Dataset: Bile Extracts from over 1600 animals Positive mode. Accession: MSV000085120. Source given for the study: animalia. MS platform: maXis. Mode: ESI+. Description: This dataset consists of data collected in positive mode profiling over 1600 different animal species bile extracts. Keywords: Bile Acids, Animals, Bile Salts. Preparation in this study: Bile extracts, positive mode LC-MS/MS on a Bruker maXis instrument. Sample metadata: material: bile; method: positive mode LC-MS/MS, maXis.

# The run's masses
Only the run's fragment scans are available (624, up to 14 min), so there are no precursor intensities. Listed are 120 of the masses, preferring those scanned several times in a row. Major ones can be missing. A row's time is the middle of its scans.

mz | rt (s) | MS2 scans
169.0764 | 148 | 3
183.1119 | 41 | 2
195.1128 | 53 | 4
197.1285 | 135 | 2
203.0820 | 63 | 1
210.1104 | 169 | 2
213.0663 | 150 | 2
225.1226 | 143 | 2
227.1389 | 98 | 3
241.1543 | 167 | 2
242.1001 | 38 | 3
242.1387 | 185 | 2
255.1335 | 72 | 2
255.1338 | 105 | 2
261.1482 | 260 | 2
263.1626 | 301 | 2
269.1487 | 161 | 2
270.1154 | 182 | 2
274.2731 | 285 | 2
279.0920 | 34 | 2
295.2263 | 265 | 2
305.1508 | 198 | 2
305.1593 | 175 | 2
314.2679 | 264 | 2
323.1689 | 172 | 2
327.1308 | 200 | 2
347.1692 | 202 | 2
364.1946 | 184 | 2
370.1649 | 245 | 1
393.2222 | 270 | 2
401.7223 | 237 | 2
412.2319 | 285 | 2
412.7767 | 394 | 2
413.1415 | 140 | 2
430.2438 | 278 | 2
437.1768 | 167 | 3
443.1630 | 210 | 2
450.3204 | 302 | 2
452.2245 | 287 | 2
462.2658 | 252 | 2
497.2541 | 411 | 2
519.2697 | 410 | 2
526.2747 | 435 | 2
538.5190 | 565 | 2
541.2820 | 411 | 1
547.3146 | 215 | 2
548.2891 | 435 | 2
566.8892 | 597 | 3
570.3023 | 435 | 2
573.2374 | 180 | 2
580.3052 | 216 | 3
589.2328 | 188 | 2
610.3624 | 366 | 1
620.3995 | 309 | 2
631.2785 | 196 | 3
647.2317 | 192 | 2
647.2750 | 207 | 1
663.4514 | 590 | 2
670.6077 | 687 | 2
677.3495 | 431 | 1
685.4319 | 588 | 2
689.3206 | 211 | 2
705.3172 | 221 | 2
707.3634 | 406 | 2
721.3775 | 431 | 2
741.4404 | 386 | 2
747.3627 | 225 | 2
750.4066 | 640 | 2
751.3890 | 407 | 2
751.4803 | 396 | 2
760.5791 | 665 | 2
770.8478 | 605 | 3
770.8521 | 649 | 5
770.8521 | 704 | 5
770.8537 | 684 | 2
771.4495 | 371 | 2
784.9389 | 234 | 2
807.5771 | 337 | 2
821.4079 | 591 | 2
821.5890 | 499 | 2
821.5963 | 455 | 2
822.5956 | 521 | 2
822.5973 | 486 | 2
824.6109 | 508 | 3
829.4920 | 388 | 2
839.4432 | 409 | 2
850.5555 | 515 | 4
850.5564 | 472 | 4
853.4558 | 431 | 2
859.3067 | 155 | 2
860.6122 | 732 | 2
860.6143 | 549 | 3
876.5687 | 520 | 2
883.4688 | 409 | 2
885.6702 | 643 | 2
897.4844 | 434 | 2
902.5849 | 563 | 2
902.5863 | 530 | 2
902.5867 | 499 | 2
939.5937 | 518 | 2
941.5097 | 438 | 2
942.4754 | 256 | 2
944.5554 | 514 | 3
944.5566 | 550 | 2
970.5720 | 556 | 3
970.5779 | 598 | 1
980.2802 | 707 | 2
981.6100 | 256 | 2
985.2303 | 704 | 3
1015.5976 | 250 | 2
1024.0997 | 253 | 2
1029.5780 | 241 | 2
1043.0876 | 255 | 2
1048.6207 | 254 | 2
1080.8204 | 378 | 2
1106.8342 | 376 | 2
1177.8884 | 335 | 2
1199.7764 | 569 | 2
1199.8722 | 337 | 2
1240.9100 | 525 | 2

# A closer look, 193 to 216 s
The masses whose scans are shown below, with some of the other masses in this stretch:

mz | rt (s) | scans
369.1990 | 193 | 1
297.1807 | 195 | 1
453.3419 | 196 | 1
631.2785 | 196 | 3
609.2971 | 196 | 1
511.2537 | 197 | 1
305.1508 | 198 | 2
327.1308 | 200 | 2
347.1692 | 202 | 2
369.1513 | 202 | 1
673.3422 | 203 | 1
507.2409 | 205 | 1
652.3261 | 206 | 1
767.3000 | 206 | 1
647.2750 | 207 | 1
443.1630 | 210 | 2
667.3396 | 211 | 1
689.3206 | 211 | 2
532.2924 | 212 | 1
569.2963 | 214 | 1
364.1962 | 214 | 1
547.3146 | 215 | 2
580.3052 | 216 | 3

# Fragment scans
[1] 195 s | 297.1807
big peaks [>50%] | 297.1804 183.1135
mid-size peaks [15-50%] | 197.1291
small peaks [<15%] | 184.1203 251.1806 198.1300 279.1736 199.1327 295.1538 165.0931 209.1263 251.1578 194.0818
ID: Likely formula C15H24N2O4 ([M+H]+, ion C15H25N2O4+). (p = 0.81).
Assigned peaks: 297.1804 C15H25N2O4+ (precursor); 197.1291 C10H17N2O2+; 183.1135 C9H15N2O2+

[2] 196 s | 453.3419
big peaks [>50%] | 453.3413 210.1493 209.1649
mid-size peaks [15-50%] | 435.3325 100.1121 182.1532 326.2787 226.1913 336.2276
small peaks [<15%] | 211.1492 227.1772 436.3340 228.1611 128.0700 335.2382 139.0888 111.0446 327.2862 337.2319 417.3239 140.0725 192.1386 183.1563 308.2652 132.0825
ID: Ion formula C24H45N4O4+; adduct and structure open. (p = 1.00).
Assigned peaks: 453.3413 C24H45N4O4+ (precursor); 435.3325 C24H43N4O3+ (H2O lost); 417.3239 C24H41N4O2+ (2 H2O lost); 336.2276 C18H30N3O3+; 326.2787 C18H36N3O2+; 228.1611 C12H22NO3+; 227.1772 C12H23N2O2+; 226.1913 C12H24N3O+; 211.1492 C16H19+; 210.1493 C12H20NO2+; 209.1649 C12H21N2O+; 182.1532 C11H20NO+; 128.0700 C6H10NO2+; 111.0446 C6H7O2+; 100.1121 C6H14N+

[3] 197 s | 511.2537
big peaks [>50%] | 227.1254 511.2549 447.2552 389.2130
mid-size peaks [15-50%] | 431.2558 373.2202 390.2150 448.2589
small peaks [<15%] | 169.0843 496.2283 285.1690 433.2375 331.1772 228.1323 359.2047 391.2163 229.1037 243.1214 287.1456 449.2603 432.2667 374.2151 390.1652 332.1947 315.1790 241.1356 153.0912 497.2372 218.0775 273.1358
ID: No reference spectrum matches. Candidate ion formulas, none certain: C27H35N4O6+, score 0.16.

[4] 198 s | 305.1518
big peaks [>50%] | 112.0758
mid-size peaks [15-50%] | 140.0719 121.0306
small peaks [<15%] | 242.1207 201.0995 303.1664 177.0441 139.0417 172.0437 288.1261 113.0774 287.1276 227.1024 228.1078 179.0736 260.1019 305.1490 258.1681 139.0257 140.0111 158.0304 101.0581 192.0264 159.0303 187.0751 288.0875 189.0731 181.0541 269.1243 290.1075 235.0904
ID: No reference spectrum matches. Candidate ion formulas, none certain: C13H25N2O4S+, score 0.55. The first would be C13H24N2O4S as [M+H]+. Assuming C13H25N2O4S+: assigned product ions: 288.1261 C13H22NO4S+, 258.1681 C13H24NO4+, 242.1207 C12H20NO2S+, 227.1024 C10H15N2O4+, 179.0736 C7H15O3S+, 172.0437 C7H10NO2S+, 140.0719 C7H10NO2+, 139.0417 C4H11O3S+, 121.0306 C4H9O2S+, 112.0758 C6H10NO+.

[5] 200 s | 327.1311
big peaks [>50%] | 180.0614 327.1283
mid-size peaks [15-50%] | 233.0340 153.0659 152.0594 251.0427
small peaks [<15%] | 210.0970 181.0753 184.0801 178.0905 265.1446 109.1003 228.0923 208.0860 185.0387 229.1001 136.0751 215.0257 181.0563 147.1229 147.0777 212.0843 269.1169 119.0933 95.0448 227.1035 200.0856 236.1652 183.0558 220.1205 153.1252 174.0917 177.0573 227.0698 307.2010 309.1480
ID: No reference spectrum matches. No formula scored well. Precursor loses C6H10O4 to 181.0753. By mass alone: 147.1229 C5H15N4O+.

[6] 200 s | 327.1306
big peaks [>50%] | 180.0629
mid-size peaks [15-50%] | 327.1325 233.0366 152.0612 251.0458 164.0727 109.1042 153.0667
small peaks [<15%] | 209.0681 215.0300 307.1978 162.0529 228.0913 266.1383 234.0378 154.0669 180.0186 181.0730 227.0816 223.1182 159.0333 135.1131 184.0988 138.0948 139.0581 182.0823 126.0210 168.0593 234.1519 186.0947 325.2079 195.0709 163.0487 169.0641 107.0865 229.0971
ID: Tentative composition C16H20N2NaO4+. (p = 0.66).
Assigned peaks: 327.1325 C16H20N2NaO4+ (precursor); 229.0971 C13H13N2O2+ (C3H7NaO2 lost); 227.0816 C13H11N2O2+; 215.0300 C10H8NaO4+; 209.0681 C11H10N2NaO+; 182.0823 C9H12NO3+; 181.0730 C10H10N2Na+; 180.0629 C7H11NNaO3+; 169.0641 C12H9O+; 162.0529 C7H9NNaO2+; 107.0865 C8H11+

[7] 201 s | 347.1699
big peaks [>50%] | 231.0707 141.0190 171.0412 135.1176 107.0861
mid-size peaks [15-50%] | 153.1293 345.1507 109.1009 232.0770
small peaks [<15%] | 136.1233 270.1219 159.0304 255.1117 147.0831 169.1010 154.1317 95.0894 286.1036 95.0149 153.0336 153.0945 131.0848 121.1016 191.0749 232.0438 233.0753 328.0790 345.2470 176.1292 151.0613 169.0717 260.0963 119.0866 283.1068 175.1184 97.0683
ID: Tentative composition C16H27O8+. A better scan would help confirm this. Some main peaks are unassigned, so the spectrum may be mixed.

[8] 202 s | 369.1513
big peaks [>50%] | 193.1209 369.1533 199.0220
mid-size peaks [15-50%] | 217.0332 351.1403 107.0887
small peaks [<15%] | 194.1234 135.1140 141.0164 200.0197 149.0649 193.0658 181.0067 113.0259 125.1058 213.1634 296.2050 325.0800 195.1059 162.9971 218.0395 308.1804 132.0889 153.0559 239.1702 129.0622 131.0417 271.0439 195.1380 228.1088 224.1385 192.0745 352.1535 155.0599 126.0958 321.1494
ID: Tentative composition C16H26NaO8+. (p = 0.80).
Assigned peaks: 369.1533 C16H26NaO8+ (precursor); 351.1403 C16H24NaO7+ (H2O lost); 271.0439 C9H12NaO8+ (C7H14 lost); 195.1380 C12H19O2+; 193.1209 C10H18NaO2+; 193.0658 C14H9O+; 153.0559 C8H9O3+; 141.0164 C4H6NaO4+

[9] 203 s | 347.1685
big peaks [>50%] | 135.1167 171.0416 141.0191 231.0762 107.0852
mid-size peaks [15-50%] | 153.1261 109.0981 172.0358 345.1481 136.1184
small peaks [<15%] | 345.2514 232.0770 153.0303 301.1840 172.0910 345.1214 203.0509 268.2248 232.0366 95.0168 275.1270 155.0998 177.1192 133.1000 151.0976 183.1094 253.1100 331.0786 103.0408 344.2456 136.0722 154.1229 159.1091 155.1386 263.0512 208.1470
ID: Tentative composition C16H27O8+. A better scan would help confirm this. (p = 0.88).
Assigned peaks: 275.1270 C16H19O4+; 153.1261 C10H17O+; 151.0976 C6H15O4+; 141.0191 C6H5O4+; 135.1167 C10H15+; 133.1000 C10H13+; 107.0852 C8H11+

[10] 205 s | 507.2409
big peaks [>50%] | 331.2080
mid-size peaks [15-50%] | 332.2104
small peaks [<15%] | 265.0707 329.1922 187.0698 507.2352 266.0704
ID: Tentative composition C25H40NaO7S+. Another ion of the same compound would help confirm this. (p = 0.72)

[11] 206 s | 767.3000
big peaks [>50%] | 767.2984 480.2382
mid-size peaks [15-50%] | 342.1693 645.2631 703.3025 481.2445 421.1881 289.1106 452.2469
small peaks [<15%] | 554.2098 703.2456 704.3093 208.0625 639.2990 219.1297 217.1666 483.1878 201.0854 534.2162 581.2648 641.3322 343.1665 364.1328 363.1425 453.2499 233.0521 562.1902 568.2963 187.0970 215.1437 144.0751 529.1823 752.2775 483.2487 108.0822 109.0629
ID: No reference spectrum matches. No formula scored well. By mass alone: 108.0822 C7H10N+.

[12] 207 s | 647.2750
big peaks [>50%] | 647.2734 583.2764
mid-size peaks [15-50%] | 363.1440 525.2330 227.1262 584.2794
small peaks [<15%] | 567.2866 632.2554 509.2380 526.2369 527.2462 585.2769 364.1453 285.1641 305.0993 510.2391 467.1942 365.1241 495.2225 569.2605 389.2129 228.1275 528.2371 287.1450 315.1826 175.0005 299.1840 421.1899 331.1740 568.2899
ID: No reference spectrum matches. Candidate ion formulas, none certain: C39H39N2O7+, score 0.20.

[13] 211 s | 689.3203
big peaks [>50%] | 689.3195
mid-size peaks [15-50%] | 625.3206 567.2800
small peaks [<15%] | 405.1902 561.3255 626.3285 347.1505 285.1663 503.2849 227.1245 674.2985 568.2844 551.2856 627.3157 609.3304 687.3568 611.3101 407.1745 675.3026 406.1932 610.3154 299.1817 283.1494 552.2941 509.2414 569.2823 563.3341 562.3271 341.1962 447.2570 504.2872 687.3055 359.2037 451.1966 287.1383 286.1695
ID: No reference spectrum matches. No formula scored well.

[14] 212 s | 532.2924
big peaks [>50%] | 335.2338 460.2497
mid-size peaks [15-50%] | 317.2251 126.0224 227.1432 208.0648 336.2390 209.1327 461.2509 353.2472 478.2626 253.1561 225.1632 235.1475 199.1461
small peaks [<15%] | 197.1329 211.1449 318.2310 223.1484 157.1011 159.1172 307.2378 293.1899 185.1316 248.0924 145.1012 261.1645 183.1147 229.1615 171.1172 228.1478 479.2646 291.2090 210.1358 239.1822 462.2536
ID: Likely formula C26H45NO8S ([M+H]+, ion C26H46NO8S+). (p = 0.99). Likely class: Steroids and steroid derivatives.
Assigned peaks: 478.2626 C26H40NO5S+ (3 H2O lost); 460.2497 C26H38NO4S+; 353.2472 C24H33O2+; 335.2338 C24H31O+; 317.2251 C24H29+; 291.2090 C22H27+; 261.1645 C20H21+; 248.0924 C13H14NO4+; 239.1822 C15H27S+; 235.1475 C18H19+; 229.1615 C13H25OS+; 227.1432 C16H19O+; 225.1632 C17H21+; 223.1484 C17H19+; 209.1327 C16H17+; 208.0648 C7H14NO4S+; 197.1329 C15H17+; 185.1316 C14H17+; 171.1172 C13H15+; 159.1172 C12H15+; 157.1011 C12H13+; 145.1012 C11H13+; 126.0224 C2H8NO3S+
Candidates for C26H45NO8S [M+H]+, with the chance of each: CC(CCC(=O)NCCS(=O)(=O)O)C1CCC2(O)C3C(O)CC4CC(O)CC(O)C4(C)C3CCC12C 4%; CC(CCC(=O)NCCS(=O)(=O)O)C1CCC2C3C(O)C(O)C4CC(O)CCC4(C)C3CC(O)C12C (in silico) 3%; CC(CCC(=O)NCCS(=O)(=O)O)C1CCC2C3C(O)CC4CC(O)CC(O)C4(C)C3CC(O)C12C (in silico) 3%; none of these 90%

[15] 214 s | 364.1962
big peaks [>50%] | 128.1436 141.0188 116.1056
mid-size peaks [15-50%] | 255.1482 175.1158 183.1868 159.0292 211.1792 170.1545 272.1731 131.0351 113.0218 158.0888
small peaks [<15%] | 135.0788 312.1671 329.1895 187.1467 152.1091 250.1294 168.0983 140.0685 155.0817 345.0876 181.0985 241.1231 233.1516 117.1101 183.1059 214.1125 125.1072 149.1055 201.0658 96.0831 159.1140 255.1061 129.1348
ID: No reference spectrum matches. No formula scored well. By mass alone: 128.1436 C8H18N+, 125.1072 C7H13N2+.

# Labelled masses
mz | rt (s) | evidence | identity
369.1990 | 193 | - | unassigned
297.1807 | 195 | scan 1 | probably C15H24N2O4 [M+H]+
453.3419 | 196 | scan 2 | C24H45N4O4+
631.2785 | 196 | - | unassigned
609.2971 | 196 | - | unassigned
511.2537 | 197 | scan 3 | unassigned
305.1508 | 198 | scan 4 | unassigned
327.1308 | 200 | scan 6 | tentatively C16H20N2NaO4+
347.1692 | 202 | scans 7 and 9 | tentatively C16H27O8+ (the spectrum may be mixed)
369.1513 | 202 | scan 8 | tentatively C16H26NaO8+
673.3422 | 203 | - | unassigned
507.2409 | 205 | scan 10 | tentatively C25H40NaO7S+
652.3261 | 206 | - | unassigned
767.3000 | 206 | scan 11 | unassigned
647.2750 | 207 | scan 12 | unassigned
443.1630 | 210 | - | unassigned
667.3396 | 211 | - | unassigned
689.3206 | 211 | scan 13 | unassigned
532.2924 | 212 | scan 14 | probably C26H45NO8S [M+H]+
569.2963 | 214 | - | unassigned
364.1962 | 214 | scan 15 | unassigned
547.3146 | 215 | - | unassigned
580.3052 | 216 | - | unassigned